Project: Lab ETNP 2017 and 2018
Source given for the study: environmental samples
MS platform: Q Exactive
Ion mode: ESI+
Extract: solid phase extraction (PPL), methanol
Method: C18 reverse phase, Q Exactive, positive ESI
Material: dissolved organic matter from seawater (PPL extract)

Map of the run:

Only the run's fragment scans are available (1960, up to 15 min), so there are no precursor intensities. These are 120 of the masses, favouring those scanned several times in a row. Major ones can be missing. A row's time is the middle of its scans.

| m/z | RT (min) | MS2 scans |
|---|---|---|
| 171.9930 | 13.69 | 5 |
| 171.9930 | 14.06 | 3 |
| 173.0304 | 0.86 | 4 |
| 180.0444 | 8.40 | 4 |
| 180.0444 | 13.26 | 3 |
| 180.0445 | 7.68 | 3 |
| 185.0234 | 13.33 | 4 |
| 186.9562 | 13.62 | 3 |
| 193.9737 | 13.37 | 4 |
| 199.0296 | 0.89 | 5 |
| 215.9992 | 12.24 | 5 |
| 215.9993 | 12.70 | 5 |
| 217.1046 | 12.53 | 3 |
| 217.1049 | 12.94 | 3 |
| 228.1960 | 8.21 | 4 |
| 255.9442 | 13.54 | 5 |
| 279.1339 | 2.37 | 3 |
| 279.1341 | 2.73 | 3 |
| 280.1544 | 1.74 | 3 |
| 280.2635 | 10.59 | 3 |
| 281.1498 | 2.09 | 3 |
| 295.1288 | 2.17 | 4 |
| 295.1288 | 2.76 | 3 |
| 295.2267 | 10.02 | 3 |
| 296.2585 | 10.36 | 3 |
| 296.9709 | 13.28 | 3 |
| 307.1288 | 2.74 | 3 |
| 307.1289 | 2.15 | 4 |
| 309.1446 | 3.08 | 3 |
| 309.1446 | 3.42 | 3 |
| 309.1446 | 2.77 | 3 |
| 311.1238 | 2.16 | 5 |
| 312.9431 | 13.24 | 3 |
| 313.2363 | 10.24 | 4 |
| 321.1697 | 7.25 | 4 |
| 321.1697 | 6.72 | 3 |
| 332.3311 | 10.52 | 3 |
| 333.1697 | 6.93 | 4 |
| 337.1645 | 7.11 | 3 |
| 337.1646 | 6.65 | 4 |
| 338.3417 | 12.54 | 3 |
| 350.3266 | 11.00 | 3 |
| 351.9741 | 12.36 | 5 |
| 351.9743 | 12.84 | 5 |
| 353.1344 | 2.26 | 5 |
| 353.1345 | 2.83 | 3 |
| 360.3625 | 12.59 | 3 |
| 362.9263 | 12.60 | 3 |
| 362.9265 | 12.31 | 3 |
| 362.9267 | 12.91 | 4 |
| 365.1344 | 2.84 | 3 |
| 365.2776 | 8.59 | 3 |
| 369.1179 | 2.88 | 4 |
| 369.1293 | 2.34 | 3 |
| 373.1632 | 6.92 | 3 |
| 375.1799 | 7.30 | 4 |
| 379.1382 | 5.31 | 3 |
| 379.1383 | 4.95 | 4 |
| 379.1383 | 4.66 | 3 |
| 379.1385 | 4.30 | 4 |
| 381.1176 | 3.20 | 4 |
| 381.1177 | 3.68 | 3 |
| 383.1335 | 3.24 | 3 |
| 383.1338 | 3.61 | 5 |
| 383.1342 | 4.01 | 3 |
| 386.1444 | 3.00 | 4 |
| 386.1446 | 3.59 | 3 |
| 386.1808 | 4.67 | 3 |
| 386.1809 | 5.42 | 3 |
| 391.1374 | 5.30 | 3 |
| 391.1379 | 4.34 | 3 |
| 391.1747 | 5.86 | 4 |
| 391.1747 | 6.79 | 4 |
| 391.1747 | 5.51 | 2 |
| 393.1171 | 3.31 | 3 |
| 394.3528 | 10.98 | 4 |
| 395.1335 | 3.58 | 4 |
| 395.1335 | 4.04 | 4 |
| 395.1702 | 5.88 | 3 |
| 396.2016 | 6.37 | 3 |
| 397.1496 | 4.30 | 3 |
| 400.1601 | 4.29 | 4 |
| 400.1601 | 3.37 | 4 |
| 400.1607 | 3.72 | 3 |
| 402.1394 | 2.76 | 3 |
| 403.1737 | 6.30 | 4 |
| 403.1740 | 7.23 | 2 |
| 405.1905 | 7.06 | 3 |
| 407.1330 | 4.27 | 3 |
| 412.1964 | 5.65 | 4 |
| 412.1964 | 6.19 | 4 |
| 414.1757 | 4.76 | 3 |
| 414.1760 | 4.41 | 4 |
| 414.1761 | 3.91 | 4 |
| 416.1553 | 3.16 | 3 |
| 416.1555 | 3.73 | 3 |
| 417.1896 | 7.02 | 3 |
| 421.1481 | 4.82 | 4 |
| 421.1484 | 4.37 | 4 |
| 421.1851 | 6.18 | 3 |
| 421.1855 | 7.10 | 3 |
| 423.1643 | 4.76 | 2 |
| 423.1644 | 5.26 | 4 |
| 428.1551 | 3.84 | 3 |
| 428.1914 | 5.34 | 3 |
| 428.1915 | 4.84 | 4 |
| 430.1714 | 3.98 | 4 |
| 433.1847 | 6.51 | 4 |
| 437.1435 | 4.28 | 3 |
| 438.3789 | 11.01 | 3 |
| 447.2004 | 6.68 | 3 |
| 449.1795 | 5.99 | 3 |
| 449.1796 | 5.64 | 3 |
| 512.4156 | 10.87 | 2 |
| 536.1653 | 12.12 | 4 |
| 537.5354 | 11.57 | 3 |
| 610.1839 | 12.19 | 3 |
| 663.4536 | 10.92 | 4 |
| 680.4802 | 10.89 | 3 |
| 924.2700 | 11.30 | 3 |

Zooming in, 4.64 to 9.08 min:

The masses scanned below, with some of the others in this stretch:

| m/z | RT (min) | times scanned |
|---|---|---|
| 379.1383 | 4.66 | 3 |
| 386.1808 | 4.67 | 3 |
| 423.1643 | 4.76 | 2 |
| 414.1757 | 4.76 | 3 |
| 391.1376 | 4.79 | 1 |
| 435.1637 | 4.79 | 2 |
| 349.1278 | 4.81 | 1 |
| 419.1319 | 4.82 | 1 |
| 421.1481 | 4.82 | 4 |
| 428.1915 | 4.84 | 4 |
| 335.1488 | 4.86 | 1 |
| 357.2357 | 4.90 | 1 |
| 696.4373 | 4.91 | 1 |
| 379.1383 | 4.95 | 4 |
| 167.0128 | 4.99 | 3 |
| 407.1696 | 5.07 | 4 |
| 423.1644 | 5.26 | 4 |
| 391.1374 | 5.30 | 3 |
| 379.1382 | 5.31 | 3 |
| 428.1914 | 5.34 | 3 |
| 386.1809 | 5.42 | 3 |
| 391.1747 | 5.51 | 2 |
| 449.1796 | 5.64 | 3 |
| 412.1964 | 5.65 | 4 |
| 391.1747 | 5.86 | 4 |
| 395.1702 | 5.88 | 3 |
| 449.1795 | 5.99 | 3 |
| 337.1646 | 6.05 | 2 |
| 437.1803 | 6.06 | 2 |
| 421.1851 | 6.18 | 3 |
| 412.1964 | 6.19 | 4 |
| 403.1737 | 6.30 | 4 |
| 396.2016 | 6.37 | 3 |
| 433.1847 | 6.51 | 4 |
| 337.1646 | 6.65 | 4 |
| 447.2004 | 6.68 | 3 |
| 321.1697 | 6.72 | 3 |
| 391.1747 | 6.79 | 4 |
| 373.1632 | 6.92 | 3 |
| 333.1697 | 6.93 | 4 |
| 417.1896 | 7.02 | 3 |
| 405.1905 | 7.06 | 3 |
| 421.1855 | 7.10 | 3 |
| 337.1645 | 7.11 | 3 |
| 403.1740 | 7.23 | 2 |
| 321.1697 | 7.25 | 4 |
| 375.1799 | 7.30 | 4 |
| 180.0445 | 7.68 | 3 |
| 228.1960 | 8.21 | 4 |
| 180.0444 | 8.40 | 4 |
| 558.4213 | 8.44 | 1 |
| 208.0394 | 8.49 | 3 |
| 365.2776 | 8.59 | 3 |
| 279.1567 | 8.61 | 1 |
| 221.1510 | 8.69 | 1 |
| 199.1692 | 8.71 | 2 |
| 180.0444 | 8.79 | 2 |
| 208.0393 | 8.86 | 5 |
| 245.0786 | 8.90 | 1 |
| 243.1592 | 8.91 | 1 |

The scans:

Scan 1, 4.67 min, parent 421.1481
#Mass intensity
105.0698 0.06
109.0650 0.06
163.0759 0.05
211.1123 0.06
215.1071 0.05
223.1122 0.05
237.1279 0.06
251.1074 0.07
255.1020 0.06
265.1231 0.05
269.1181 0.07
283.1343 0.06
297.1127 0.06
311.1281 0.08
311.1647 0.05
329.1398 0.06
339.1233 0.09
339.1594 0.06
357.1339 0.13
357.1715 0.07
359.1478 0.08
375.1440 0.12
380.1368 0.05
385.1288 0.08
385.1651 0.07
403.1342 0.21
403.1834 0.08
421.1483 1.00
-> Ion formula C21H25O9+; adduct and structure open.
Peaks: 105.0698 C8H9+ | 109.0650 C7H9O+ | 163.0759 C10H11O2+ | 211.1123 C15H15O+ | 215.1071 C14H15O2+ | 223.1122 C16H15O+ | 237.1279 C17H17O+ | 251.1074 C17H15O2+ | 255.1020 C16H15O3+ | 265.1231 C18H17O2+ | 269.1181 C17H17O3+ | 297.1127 C18H17O4+ | 311.1281 C19H19O4+ | 339.1233 C20H19O5+ | 357.1339 C20H21O6+ | 375.1440 C20H23O7+ | 385.1288 C21H21O7+ | 421.1483 C21H25O9+ (precursor)

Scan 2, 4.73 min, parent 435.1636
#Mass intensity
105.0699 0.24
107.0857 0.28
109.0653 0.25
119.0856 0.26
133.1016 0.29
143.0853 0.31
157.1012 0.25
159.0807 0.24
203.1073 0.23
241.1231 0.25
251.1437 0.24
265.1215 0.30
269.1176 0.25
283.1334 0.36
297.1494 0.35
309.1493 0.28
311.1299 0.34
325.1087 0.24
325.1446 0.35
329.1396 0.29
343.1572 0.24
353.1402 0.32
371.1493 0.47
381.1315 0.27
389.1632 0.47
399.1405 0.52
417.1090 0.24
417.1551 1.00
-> Losses from the precursor: 3 H2O to 381.1315. By mass alone: 157.1012 C12H13+, 143.0853 C11H11+, 133.1016 C10H13+, 119.0856 C9H11+, 109.0653 C7H9O+, 107.0857 C8H11+, 105.0699 C8H9+.

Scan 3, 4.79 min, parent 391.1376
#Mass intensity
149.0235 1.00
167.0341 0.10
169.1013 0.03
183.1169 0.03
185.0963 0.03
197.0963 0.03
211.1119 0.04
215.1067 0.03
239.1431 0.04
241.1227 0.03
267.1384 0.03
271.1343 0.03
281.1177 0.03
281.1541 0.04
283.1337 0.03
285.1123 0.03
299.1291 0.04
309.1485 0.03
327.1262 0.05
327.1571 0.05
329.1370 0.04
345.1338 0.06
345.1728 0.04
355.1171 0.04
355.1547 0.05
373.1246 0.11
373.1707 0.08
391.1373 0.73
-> Candidate ion formulas, none certain: C20H23O8+, score 0.67. The first would be C20H22O8 as [M+H]+. Under C20H23O8+: assigned ions: 345.1338 C19H21O6+, 167.0341 C8H7O4+, 149.0235 C8H5O3+.

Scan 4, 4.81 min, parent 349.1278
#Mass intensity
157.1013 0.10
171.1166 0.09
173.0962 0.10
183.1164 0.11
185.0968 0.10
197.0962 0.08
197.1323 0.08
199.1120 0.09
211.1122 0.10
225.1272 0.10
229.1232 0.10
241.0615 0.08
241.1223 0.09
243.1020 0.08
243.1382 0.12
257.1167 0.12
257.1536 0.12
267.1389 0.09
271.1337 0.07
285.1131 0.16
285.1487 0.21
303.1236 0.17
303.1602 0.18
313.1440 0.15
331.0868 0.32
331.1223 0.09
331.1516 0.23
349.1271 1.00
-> Best ion formula, uncertain: C18H21O7+.
Peaks: 157.1013 C12H13+ | 171.1166 C13H15+ | 173.0962 C12H13O+ | 183.1164 C14H15+ | 185.0968 C13H13O+ | 197.0962 C14H13O+ | 197.1323 C15H17+ | 199.1120 C14H15O+ | 211.1122 C15H15O+ | 225.1272 C16H17O+ | 229.1232 C15H17O2+ | 241.1223 C16H17O2+ | 243.1020 C15H15O3+ | 243.1382 C16H19O2+ | 257.1167 C16H17O3+ | 271.1337 C17H19O3+ | 285.1131 C17H17O4+ | 303.1236 C17H19O5+ | 349.1271 C18H21O7+ (precursor)

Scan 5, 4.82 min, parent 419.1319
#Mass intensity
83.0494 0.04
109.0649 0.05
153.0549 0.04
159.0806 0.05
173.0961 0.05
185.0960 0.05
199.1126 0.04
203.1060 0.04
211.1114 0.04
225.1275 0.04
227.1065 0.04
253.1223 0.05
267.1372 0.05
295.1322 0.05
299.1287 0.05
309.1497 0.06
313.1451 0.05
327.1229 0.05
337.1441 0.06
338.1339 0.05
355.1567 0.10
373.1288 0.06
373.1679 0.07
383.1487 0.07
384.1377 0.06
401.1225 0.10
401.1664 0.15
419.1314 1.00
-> Best ion formula, uncertain: C19H24NaO9+. This ion alone may not settle the call.
Peaks: 83.0494 C5H7O+ | 109.0649 C7H9O+ | 153.0549 C8H9O3+ | 159.0806 C11H11O+ | 173.0961 C12H13O+ | 185.0960 C13H13O+ | 199.1126 C14H15O+ | 203.1060 C13H15O2+ | 211.1114 C15H15O+ | 225.1275 C16H17O+ | 227.1065 C15H15O2+ | 253.1223 C17H17O2+ | 299.1287 C18H19O4+ | 327.1229 C19H19O5+ | 419.1314 C19H24NaO9+ (precursor)

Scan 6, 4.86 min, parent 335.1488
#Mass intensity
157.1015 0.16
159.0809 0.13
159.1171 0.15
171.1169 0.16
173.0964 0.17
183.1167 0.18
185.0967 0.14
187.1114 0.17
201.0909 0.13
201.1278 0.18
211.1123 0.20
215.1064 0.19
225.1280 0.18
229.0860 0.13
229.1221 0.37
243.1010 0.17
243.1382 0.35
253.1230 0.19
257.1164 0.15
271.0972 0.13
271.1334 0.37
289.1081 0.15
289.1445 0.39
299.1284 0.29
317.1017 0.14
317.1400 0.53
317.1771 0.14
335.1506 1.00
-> Likely formula C18H22O6 ([M+H]+, ion C18H23O6+).
Peaks: 157.1015 C12H13+ | 159.0809 C11H11O+ | 159.1171 C12H15+ | 171.1169 C13H15+ | 173.0964 C12H13O+ | 183.1167 C14H15+ | 185.0967 C13H13O+ | 187.1114 C13H15O+ | 201.0909 C13H13O2+ | 201.1278 C14H17O+ | 211.1123 C15H15O+ | 215.1064 C14H15O2+ | 225.1280 C16H17O+ | 229.0860 C14H13O3+ | 229.1221 C15H17O2+ | 243.1010 C15H15O3+ | 243.1382 C16H19O2+ | 253.1230 C17H17O2+ | 271.0972 C16H15O4+ | 271.1334 C17H19O3+ | 289.1081 C16H17O5+ | 289.1445 C17H21O4+ | 299.1284 C18H19O4+ | 335.1506 C18H23O6+ (precursor)

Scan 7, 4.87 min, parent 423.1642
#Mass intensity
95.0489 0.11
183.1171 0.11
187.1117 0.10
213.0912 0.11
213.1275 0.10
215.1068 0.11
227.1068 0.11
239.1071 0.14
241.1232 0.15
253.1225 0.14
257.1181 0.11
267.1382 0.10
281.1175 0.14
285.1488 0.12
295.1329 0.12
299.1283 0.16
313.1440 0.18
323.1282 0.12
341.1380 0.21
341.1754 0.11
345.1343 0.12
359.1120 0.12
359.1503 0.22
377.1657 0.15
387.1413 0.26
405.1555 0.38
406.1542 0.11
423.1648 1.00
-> Likely formula C21H26O9 ([M+H]+, ion C21H27O9+). Class: Prenol lipids.
Peaks: 95.0489 C6H7O+ | 183.1171 C14H15+ | 187.1117 C13H15O+ | 213.0912 C14H13O2+ | 213.1275 C15H17O+ | 215.1068 C14H15O2+ | 227.1068 C15H15O2+ | 239.1071 C16H15O2+ | 241.1232 C16H17O2+ | 253.1225 C17H17O2+ | 257.1181 C16H17O3+ | 267.1382 C18H19O2+ | 281.1175 C18H17O3+ | 285.1488 C18H21O3+ | 295.1329 C19H19O3+ | 299.1283 C18H19O4+ | 313.1440 C19H21O4+ | 323.1282 C20H19O4+ | 341.1380 C20H21O5+ | 345.1343 C19H21O6+ | 359.1120 C19H19O7+ | 359.1503 C20H23O6+ | 405.1555 C21H25O8+ | 423.1648 C21H27O9+ (precursor)

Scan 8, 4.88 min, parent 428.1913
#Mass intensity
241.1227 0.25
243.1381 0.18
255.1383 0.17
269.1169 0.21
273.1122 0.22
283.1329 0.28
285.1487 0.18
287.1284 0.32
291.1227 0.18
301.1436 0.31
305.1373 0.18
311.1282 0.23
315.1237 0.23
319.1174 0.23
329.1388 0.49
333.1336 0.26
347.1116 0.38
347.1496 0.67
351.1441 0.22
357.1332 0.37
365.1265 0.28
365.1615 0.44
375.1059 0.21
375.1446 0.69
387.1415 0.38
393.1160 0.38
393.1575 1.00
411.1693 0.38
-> Likely formula C20H26O9 ([M+NH4]+, ion C20H30NO9+).
Peaks: 243.1381 C16H19O2+ | 255.1383 C17H19O2+ | 269.1169 C17H17O3+ | 283.1329 C18H19O3+ | 285.1487 C18H21O3+ | 287.1284 C17H19O4+ | 291.1227 C16H19O5+ | 301.1436 C18H21O4+ | 311.1282 C19H19O4+ | 315.1237 C18H19O5+ | 319.1174 C17H19O6+ | 329.1388 C19H21O5+ | 333.1336 C18H21O6+ | 347.1496 C19H23O6+ | 351.1441 C18H23O7+ | 357.1332 C20H21O6+ | 375.1446 C20H23O7+

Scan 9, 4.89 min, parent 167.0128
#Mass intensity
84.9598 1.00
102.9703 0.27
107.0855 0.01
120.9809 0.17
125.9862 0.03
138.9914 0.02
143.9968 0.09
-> Reads as inorganic or metal-containing ion.

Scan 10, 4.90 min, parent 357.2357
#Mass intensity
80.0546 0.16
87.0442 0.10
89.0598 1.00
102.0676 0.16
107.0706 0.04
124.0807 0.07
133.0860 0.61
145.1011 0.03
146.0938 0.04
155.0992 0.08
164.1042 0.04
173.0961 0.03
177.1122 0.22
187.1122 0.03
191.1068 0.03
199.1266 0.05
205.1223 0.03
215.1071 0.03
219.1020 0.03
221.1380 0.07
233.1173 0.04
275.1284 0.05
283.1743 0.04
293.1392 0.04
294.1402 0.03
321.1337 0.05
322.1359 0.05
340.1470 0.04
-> By mass alone: 133.0860 C6H13O3+, 89.0598 C4H9O2+, 87.0442 C4H7O2+.

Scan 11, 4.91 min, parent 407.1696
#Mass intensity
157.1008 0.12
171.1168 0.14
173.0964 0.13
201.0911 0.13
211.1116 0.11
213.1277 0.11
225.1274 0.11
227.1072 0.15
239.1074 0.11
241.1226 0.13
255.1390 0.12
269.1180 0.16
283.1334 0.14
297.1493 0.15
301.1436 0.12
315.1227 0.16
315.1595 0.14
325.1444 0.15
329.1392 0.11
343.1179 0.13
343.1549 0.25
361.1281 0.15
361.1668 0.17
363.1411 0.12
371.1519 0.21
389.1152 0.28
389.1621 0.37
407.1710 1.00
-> Likely formula C21H26O8 ([M+H]+, ion C21H27O8+).
Peaks: 157.1008 C12H13+ | 171.1168 C13H15+ | 173.0964 C12H13O+ | 201.0911 C13H13O2+ | 211.1116 C15H15O+ | 213.1277 C15H17O+ | 225.1274 C16H17O+ | 227.1072 C15H15O2+ | 239.1074 C16H15O2+ | 241.1226 C16H17O2+ | 255.1390 C17H19O2+ | 269.1180 C17H17O3+ | 283.1334 C18H19O3+ | 297.1493 C19H21O3+ | 301.1436 C18H21O4+ | 315.1227 C18H19O5+ | 315.1595 C19H23O4+ | 325.1444 C20H21O4+ | 329.1392 C19H21O5+ | 343.1179 C19H19O6+ | 343.1549 C20H23O5+ | 361.1281 C19H21O7+ | 407.1710 C21H27O8+ (precursor)

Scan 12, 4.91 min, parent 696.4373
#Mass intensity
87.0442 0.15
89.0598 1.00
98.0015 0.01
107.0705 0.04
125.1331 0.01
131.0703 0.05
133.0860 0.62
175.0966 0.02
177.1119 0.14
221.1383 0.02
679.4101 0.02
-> [M+NH4]+ of C30H62O16, probably HO-PEG15-OH, OCCOCCOCCOCCOCCOCCOCCOCCOCCOCCOCCOCCOCCOCCOCCO.
Peaks: 87.0442 C4H7O2+ | 89.0598 C4H9O2+ (*CCOCCO) | 131.0703 C6H11O3+ | 133.0860 C6H13O3+ (*CCOCCOCCO) | 177.1119 C8H17O4+ (*CCOCCOCCOCCO)
Ranked candidates for C30H62O16 [M+NH4]+: HO-PEG15-OH, OCCOCCOCCOCCOCCOCCOCCOCCOCCOCCOCCOCCOCCOCCOCCO 0.89 | none of these 0.11

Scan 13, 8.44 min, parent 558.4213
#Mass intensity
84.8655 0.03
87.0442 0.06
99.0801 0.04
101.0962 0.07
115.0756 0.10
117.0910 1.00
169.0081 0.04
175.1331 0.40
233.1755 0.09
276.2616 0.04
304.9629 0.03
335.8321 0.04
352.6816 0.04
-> [M+NH4]+ of C27H56O10; best candidate, uncertain: PPG (9), CC(O)COC(C)COC(C)COC(C)COC(C)COC(C)COC(C)COC(C)COC(C)CO.
Peaks: 87.0442 C4H7O2+ | 101.0962 C6H13O+ | 115.0756 C6H11O2+ | 117.0910 C6H13O2+ | 175.1331 C9H19O3+ | 233.1755 C12H25O4+
Ranked candidates for C27H56O10 [M+NH4]+: PPG (9), CC(O)COC(C)COC(C)COC(C)COC(C)COC(C)COC(C)COC(C)COC(C)CO 0.66 | none of these 0.34

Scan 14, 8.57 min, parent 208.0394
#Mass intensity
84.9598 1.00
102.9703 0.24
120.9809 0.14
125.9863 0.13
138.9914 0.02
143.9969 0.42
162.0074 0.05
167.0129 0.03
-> Likely calcium adduct ion: CaC7H10N3O2+.

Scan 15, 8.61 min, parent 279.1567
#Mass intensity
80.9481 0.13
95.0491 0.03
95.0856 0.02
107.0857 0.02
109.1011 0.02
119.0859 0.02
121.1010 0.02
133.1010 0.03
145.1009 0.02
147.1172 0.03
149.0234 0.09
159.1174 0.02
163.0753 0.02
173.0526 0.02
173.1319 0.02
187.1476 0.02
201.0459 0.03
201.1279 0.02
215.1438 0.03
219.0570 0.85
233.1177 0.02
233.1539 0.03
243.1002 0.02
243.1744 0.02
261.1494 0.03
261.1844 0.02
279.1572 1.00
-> Ion formula C14H24NaO4+; adduct and structure open. This ion alone may not settle the call.

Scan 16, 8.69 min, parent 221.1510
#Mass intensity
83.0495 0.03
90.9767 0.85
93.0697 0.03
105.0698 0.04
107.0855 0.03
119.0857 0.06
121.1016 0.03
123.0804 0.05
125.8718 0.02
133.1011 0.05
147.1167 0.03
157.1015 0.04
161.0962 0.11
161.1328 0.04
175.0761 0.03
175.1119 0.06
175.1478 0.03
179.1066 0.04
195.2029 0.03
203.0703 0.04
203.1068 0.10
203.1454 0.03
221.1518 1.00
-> Best ion formula, uncertain: C12H22NaO2+. This scan alone may not settle the call.

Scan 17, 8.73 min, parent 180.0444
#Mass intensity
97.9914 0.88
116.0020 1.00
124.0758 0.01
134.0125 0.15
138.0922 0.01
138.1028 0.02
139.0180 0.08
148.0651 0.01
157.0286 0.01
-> Likely calcium adduct ion: CaC6H10N3O+.

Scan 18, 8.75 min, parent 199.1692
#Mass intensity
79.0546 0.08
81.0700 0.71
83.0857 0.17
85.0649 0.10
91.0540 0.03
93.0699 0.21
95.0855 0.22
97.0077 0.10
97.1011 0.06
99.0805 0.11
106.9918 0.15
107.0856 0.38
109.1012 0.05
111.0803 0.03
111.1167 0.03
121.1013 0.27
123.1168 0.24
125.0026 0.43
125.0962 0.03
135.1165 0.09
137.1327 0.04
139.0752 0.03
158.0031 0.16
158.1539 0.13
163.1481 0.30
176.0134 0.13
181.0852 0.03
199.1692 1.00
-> Likely formula C12H22O2 ([M+H]+, ion C12H23O2+).
Peaks: 79.0546 C6H7+ | 81.0700 C6H9+ | 83.0857 C6H11+ | 85.0649 C5H9O+ | 91.0540 C7H7+ | 93.0699 C7H9+ | 95.0855 C7H11+ | 97.1011 C7H13+ | 99.0805 C6H11O+ | 107.0856 C8H11+ | 109.1012 C8H13+ | 111.0803 C7H11O+ | 111.1167 C8H15+ | 121.1013 C9H13+ | 123.1168 C9H15+ | 125.0962 C8H13O+ | 135.1165 C10H15+ | 137.1327 C10H17+ | 163.1481 C12H19+ | 199.1692 C12H23O2+ (precursor)

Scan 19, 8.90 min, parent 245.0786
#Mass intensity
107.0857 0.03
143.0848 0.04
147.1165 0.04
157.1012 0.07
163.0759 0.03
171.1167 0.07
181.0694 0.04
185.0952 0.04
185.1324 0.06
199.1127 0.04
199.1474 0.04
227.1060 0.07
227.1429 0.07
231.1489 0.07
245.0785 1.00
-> Best ion formula, uncertain: C12H14NaO4+. This scan alone may not settle the call.

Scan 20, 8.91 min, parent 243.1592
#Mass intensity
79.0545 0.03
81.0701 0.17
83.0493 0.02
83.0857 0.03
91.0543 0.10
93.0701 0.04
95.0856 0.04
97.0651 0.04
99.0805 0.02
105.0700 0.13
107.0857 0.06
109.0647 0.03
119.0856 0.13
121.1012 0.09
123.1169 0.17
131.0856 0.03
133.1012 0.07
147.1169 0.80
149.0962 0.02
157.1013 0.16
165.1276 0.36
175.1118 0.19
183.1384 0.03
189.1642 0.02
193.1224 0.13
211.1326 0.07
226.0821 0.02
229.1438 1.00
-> Tentatively the lipid FA 12:2;O2 methyl ester (C13H22O4, [M+H]+).
Peaks: 81.0701 C6H9+ | 91.0543 C7H7+ | 97.0651 C6H9O+ | 105.0700 C8H9+ | 107.0857 C8H11+ | 119.0856 C9H11+ | 121.1012 C9H13+ | 123.1169 C9H15+ | 133.1012 C10H13+ | 147.1169 C11H15+ | 157.1013 C12H13+ | 165.1276 C11H17O+ | 175.1118 C12H15O+ | 193.1224 C12H17O2+ | 211.1326 C12H19O3+ | 229.1438 C12H21O4+

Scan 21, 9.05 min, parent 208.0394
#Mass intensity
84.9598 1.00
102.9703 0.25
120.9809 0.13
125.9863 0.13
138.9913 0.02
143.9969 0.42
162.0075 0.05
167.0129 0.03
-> Likely calcium adduct ion: CaC7H10N3O2+.

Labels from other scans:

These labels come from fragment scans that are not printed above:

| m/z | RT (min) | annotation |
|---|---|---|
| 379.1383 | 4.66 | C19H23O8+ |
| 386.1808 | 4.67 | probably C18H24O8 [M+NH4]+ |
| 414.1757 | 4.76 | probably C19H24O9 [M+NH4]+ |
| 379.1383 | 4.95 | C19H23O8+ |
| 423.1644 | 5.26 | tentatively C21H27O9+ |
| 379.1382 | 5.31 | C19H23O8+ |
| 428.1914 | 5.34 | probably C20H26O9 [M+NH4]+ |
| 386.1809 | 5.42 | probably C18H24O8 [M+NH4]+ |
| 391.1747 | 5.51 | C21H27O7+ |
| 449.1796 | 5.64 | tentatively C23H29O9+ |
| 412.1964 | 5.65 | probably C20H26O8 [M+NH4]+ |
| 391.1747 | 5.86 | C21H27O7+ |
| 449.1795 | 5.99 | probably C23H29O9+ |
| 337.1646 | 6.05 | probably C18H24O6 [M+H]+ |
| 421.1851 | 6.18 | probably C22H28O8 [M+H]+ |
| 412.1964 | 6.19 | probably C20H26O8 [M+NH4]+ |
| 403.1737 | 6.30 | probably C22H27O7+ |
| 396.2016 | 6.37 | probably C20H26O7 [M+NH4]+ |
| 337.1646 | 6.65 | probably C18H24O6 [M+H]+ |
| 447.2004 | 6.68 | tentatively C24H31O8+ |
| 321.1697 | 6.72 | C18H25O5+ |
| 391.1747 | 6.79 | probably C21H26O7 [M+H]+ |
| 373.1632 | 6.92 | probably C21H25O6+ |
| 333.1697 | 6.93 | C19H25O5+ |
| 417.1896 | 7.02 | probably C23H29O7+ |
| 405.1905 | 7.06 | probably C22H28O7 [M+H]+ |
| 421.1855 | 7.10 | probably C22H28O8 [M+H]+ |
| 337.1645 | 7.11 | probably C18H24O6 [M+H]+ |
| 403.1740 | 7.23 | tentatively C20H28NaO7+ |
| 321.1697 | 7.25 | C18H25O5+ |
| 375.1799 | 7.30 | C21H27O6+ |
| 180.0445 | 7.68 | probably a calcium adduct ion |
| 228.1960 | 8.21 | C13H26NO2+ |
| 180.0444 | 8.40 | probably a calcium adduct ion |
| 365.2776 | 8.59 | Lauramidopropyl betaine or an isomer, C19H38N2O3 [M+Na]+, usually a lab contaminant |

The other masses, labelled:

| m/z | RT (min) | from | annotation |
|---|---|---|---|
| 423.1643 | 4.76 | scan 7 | probably C21H26O9 [M+H]+ |
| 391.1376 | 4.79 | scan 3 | unknown |
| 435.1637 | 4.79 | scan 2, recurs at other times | unknown (perhaps background, or a peak's tail) |
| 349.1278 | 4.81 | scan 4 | tentatively C18H21O7+ |
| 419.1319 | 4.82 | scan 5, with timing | probably [M+Na]+ of the molecule that gives 414.1757 (C19H24O9) |
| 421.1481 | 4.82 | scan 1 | C21H25O9+ |
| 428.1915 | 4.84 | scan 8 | probably C20H26O9 [M+NH4]+ |
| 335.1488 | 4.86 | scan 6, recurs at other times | probably C18H22O6 [M+H]+ (perhaps background, or a peak's tail) |
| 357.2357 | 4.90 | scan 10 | unknown |
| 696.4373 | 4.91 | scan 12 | likely HO-PEG15-OH, C30H62O16 [M+NH4]+, usually a lab contaminant |
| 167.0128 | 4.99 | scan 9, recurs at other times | probably an inorganic or metal-containing ion (perhaps background, or a peak's tail) |
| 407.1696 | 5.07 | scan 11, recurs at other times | probably C21H26O8 [M+H]+ (perhaps background, or a peak's tail) |
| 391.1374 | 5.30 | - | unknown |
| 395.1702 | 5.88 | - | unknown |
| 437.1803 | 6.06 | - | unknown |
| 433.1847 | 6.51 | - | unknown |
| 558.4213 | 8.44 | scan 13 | tentatively PPG (9), C27H56O10 [M+NH4]+, usually a lab contaminant |
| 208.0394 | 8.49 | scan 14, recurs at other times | probably a calcium adduct ion (perhaps background, or a peak's tail) |
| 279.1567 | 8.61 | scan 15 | probably C14H24NaO4+ |
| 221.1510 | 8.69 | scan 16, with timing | probably [M+Na]+ of the molecule that gives 199.1692 (C12H22O2) |
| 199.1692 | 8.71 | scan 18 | probably C12H22O2 [M+H]+ |
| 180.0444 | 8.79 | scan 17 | probably a calcium adduct ion |
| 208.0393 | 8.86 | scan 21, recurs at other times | probably a calcium adduct ion (perhaps background, or a peak's tail) |
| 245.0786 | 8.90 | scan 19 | tentatively C12H14NaO4+ |
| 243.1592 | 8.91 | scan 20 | tentatively FA 12:2;O2 methyl ester, C13H22O4 [M+H]+ |

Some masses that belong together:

- At 4.76 min, 2 masses probably come from one molecule, C19H24O9: 414.1757 [M+NH4]+ and 419.1319 [M+Na]+.
- At 8.71 min, 2 masses probably come from one molecule, C12H22O2: 199.1692 [M+H]+ and 221.1510 [M+Na]+.